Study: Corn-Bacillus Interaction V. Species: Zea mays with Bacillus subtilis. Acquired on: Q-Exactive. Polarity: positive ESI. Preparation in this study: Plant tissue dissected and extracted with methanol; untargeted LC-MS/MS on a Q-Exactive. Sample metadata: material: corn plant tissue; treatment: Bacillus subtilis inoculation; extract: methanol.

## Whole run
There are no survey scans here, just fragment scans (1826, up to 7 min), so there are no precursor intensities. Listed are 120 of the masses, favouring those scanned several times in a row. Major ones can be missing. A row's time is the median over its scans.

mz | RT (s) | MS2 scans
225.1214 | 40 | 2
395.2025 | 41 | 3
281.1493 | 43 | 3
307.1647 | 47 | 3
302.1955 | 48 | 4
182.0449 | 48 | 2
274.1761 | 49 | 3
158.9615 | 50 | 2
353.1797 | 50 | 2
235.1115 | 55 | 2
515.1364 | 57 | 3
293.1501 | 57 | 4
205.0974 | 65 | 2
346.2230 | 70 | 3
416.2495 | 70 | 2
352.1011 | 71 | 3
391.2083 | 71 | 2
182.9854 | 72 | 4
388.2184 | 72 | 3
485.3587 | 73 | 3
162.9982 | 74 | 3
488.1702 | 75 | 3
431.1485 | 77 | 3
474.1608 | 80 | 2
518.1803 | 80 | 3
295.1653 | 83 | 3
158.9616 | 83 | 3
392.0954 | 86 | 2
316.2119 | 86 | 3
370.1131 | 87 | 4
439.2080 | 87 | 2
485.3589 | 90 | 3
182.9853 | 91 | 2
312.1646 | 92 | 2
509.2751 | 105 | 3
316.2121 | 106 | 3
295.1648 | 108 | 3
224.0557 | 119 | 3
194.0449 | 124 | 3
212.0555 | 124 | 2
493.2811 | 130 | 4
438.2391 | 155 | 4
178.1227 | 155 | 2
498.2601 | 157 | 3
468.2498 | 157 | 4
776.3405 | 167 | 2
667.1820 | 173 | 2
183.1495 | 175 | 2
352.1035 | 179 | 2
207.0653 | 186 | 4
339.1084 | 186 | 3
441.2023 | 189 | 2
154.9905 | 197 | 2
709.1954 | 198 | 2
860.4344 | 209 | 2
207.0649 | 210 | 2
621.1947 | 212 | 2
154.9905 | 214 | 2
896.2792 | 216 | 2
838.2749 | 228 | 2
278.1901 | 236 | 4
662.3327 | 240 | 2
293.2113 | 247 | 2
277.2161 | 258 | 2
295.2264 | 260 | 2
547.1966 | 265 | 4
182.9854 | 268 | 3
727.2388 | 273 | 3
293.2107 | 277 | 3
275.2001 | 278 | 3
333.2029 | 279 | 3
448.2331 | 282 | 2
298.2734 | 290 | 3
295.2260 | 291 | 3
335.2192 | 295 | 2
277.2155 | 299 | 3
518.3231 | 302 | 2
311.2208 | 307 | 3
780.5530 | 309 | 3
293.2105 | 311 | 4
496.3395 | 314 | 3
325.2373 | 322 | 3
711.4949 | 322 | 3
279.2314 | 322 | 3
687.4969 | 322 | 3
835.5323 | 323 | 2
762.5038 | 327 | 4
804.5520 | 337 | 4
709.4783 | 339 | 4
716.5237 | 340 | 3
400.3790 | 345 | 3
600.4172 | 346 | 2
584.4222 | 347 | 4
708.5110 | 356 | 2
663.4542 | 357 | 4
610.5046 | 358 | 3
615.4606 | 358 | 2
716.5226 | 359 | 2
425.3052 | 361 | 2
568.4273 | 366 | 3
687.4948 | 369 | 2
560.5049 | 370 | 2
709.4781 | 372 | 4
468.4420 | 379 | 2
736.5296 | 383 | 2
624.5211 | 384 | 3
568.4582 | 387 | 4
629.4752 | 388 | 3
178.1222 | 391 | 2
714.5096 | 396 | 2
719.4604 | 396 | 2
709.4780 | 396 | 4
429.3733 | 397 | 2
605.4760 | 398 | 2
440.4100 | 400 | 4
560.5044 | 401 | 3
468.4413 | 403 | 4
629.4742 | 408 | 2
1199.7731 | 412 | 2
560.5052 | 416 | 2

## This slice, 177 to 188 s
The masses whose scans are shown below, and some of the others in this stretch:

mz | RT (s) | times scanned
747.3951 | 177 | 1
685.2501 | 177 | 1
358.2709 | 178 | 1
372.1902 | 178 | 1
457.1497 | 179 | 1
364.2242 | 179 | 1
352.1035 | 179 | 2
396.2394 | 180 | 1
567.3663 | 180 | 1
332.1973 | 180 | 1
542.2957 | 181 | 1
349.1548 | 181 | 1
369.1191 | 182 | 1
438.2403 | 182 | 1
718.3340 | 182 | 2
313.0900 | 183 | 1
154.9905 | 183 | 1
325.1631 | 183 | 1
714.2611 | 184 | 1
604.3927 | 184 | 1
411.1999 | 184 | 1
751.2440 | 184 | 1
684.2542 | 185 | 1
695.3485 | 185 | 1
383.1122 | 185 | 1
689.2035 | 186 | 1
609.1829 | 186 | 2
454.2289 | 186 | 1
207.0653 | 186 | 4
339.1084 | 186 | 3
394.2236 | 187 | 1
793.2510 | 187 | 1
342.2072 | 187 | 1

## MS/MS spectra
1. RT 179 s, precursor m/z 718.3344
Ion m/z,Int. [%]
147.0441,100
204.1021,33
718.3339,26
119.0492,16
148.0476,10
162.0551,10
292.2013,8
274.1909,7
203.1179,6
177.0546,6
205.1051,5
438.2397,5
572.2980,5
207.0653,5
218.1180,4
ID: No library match. Formula candidates: C40H52N3O5S2+ 0.32.

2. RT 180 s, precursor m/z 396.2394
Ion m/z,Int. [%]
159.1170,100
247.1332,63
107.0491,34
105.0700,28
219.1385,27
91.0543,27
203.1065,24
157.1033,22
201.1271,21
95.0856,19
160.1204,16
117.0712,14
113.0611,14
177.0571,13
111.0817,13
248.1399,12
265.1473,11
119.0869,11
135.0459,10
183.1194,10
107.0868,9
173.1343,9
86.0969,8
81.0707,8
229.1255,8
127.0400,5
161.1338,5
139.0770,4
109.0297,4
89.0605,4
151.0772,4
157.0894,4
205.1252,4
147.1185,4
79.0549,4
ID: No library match. Formula candidates: C21H34NO6+ 0.17. By mass alone: 159.1170 C12H15+, 105.0700 C8H9+, 95.0856 C7H11+, 91.0543 C7H7+, 86.0969 C5H12N+, 81.0707 C6H9+. Often a marker: 91.0543 (benzyl or tropylium); isomers are possible.

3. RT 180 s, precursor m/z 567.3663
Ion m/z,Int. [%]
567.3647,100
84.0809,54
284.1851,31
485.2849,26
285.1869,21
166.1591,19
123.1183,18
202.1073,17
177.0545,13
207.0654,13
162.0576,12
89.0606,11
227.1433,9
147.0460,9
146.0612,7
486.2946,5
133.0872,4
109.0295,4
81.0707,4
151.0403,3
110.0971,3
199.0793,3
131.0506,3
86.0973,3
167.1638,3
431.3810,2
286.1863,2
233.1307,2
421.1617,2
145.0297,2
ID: Possibly a dimer of the ion at 284.1851. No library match. No confident formula. By mass alone: 166.1591 C11H20N+, 110.0971 C7H12N+, 89.0606 C4H9O2+, 86.0973 C5H12N+, 84.0809 C5H10N+, 81.0707 C6H9+. Often a marker: 89.0606 (polyethylene glycol unit), 84.0809 (lysine or pipecolate immonium); isomers are possible.

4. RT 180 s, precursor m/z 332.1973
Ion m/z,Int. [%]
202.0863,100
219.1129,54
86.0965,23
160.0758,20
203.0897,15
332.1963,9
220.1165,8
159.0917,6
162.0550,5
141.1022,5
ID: Tentatively COC(=O)C(Cc1c[nH]c2ccccc12)NC(=O)C(N)CC(C)C or a related isomer (C18H25N3O3, [M+H]+).
Assigned peaks:
  86.0965: C5H12N+
  141.1022: C7H13N2O+
  159.0917: C10H11N2+
  160.0758: C10H10NO+
  162.0550: C9H8NO2+
  202.0863: C12H12NO2+
  219.1129: C12H15N2O2+
  332.1963: C18H26N3O3+ precursor

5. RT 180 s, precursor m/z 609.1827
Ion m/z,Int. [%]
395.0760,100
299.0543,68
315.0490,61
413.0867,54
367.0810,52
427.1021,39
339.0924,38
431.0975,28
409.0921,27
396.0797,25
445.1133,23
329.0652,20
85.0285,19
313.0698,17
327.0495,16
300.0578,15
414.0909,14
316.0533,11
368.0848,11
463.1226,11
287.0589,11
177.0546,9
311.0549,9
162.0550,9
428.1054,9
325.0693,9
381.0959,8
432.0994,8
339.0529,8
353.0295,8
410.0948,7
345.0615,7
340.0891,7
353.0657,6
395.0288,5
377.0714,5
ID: Ion formula C28H33O15+; adduct and structure open. Likely class: Flavonoids.
Assigned peaks:
  85.0285: C4H5O2+
  177.0546: C10H9O3+
  299.0543: C16H11O6+
  311.0549: C17H11O6+
  313.0698: C17H13O6+
  315.0490: C16H11O7+
  325.0693: C18H13O6+
  327.0495: C17H11O7+
  329.0652: C17H13O7+
  339.0924: C12H19O11+
  345.0615: C17H13O8+
  353.0657: C19H13O7+
  367.0810: C20H15O7+
  377.0714: C14H17O12+
  381.0959: C21H17O7+
  413.0867: C21H17O9+
  427.1021: C22H19O9+
  431.0975: C21H19O10+
  445.1133: C22H21O10+
  463.1226: C22H23O11+

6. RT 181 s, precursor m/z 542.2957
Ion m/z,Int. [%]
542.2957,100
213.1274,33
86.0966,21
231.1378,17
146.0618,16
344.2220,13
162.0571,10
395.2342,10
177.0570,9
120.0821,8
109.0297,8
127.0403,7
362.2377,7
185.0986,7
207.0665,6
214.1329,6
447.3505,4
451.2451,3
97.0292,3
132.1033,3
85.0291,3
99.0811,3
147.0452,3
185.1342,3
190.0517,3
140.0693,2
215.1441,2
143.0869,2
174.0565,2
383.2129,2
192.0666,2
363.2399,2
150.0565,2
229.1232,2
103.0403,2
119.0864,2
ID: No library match. No confident formula. By mass alone: 119.0864 C9H11+, 99.0811 C6H11O+, 97.0292 C5H5O2+, 86.0966 C5H12N+, 85.0291 C4H5O2+. Often a marker: 86.0966 (leucine or isoleucine immonium); isomers are possible.

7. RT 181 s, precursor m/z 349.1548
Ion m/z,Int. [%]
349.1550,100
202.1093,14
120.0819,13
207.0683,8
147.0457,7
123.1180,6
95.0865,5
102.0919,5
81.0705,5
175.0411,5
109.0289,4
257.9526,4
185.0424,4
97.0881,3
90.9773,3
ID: Tentative composition C21H21N2O3+. This ion alone may not settle the call.
Assigned peaks:
  81.0705: C6H9+
  95.0865: C7H11+
  102.0919: C5H12NO+
  109.0289: C6H5O2+
  202.1093: C12H14N2O+•
  207.0683: C14H9NO+•
  349.1550: C21H21N2O3+ precursor

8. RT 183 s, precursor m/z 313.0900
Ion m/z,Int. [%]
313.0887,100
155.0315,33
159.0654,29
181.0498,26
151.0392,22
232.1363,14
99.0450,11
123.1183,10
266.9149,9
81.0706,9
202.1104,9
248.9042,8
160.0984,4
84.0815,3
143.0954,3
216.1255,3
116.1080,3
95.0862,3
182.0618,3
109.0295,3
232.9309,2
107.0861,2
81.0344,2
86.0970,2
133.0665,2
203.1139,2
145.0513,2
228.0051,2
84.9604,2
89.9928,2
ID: Ion C12H18NaO8+, likely [M+Na]+ of C12H18O8; structure open. A better scan would help confirm this.
Possible structures for C12H18O8 [M+Na]+ (probability):
  15% COC(=O)CCC(=O)OCCOC(=O)CCC(=O)OC
  6% 2,3-diacetyloxypropyl 2-acetyloxypropanoate, CC(=O)OCC(COC(=O)C(C)OC(C)=O)OC(C)=O
  5% 2-(2-acetyloxypropanoyloxy)ethyl 2-acetyloxypropanoate, CC(=O)OC(C)C(=O)OCCOC(=O)C(C)OC(C)=O
  74% other
Assigned peaks:
  81.0344: C5H5O+
  81.0706: C6H9+
  95.0862: C7H11+
  99.0450: C5H7O2+
  107.0861: C8H11+
  151.0392: C8H7O3+
  155.0315: C5H8NaO4+
  159.0654: C7H11O4+
  181.0498: C9H9O4+
  313.0887: C12H18NaO8+ precursor

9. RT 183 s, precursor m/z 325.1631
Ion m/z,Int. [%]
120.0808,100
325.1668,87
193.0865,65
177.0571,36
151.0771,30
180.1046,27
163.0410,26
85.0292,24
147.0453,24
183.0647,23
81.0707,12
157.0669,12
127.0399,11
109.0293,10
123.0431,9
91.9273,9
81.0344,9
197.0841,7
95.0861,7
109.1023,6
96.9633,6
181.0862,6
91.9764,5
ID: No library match. No confident formula. By mass alone: 127.0399 C6H7O3+, 120.0808 C8H10N+, 109.0293 C6H5O2+, 95.0861 C7H11+, 85.0292 C4H5O2+, 81.0707 C6H9+, 81.0344 C5H5O+. Often a marker: 120.0808 (phenylalanine immonium); isomers are possible.

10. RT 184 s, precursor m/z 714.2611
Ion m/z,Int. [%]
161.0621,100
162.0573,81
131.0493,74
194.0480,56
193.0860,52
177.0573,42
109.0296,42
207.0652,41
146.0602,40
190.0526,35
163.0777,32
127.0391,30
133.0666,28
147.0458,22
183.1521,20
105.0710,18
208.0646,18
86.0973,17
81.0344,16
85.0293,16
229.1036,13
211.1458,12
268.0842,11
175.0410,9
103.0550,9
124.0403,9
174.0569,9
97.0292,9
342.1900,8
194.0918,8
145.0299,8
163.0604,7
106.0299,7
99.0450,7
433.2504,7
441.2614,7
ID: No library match. No confident formula. By mass alone: 127.0391 C6H7O3+, 103.0550 C8H7+, 99.0450 C5H7O2+, 97.0292 C5H5O2+, 86.0973 C5H12N+, 85.0293 C4H5O2+, 81.0344 C5H5O+. Often a marker: 86.0973 (leucine or isoleucine immonium); isomers are possible.

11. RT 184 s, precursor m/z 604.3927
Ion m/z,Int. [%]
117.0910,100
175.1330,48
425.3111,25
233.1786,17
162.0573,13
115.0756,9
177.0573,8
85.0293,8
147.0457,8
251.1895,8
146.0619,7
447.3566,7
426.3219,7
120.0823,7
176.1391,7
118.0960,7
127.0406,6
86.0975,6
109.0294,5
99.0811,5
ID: Ion C27H58NO13+, likely [M+NH4]+ of C27H54O13; structure open.
Assigned peaks:
  85.0293: C4H5O2+
  99.0811: C6H11O+
  109.0294: C6H5O2+
  115.0756: C6H11O2+
  117.0910: C6H13O2+
  175.1330: C9H19O3+
  233.1786: C15H23NO+•
  425.3111: C21H45O8+
  426.3219: C24H44NO5+

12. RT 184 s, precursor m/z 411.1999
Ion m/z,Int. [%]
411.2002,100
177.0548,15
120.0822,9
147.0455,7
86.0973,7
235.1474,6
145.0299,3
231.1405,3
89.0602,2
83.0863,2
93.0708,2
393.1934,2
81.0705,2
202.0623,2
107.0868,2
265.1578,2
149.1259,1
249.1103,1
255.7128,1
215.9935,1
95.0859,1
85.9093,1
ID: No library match. No confident formula. By mass alone: 95.0859 C7H11+, 93.0708 C7H9+, 89.0602 C4H9O2+, 86.0973 C5H12N+, 83.0863 C6H11+, 81.0705 C6H9+. Often a marker: 89.0602 (polyethylene glycol unit), 86.0973 (leucine or isoleucine immonium); isomers are possible.

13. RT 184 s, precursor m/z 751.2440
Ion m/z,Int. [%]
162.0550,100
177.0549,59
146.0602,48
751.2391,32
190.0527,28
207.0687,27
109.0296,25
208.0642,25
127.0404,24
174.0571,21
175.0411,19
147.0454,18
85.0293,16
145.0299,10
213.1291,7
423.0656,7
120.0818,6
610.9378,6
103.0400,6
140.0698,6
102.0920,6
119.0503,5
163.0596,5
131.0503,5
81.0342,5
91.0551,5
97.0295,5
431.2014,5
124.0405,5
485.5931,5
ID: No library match. No confident formula. By mass alone: 102.0920 C5H12NO+, 85.0293 C4H5O2+, 81.0342 C5H5O+.

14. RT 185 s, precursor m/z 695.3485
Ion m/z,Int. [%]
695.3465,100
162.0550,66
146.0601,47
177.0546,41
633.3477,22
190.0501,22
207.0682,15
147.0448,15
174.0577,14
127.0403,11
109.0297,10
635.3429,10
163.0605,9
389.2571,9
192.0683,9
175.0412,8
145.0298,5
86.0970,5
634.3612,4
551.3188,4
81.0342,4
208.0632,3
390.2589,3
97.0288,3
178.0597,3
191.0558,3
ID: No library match. No confident formula. By mass alone: 86.0970 C5H12N+, 81.0342 C5H5O+.

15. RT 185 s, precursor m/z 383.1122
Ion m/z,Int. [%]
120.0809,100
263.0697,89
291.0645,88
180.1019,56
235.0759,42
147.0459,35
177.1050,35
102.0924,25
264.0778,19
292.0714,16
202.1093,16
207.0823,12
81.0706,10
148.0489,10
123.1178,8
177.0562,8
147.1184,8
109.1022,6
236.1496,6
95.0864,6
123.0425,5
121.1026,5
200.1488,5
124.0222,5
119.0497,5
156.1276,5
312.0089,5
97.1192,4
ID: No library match. No confident formula. By mass alone: 120.0809 C8H10N+, 95.0864 C7H11+, 81.0706 C6H9+. Often a marker: 120.0809 (phenylalanine immonium); isomers are possible.

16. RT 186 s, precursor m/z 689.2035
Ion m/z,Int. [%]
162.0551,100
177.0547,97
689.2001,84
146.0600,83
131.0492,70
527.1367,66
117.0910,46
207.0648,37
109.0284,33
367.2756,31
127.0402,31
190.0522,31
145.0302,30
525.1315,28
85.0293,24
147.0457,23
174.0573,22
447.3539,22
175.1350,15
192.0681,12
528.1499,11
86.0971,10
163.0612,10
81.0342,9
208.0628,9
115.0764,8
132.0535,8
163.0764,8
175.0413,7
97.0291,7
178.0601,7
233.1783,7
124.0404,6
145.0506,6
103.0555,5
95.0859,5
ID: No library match. No confident formula. By mass alone: 97.0291 C5H5O2+, 95.0859 C7H11+, 86.0971 C5H12N+, 85.0293 C4H5O2+, 81.0342 C5H5O+.

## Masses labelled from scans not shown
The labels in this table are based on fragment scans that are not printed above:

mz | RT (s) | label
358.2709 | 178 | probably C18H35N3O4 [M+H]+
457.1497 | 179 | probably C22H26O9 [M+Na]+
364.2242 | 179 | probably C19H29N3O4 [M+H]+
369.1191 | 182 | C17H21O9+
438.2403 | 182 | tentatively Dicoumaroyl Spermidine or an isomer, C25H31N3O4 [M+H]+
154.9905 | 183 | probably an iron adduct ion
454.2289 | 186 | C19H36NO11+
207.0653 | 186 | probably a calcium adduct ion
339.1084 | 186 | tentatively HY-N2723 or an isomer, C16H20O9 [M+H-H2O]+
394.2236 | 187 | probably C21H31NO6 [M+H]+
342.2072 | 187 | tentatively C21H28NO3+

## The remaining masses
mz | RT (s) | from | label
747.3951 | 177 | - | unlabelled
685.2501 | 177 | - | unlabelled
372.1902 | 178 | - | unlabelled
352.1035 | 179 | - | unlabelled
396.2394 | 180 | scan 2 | unlabelled
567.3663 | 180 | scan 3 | unlabelled
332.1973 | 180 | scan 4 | tentatively COC(=O)C(Cc1c[nH]c2ccccc12)NC(=O)C(N)CC(C)C or an isomer, C18H25N3O3 [M+H]+
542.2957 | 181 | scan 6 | unlabelled
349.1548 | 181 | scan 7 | tentatively C21H21N2O3+
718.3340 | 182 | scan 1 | unlabelled
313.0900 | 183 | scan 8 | probably C12H18O8 [M+Na]+
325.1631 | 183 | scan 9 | unlabelled
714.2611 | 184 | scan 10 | unlabelled
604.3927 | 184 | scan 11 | probably C27H54O13 [M+NH4]+
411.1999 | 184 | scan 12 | unlabelled
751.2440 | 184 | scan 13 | unlabelled
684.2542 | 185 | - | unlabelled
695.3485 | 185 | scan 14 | unlabelled
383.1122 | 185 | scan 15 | unlabelled
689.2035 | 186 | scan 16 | unlabelled
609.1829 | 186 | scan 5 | C28H33O15+
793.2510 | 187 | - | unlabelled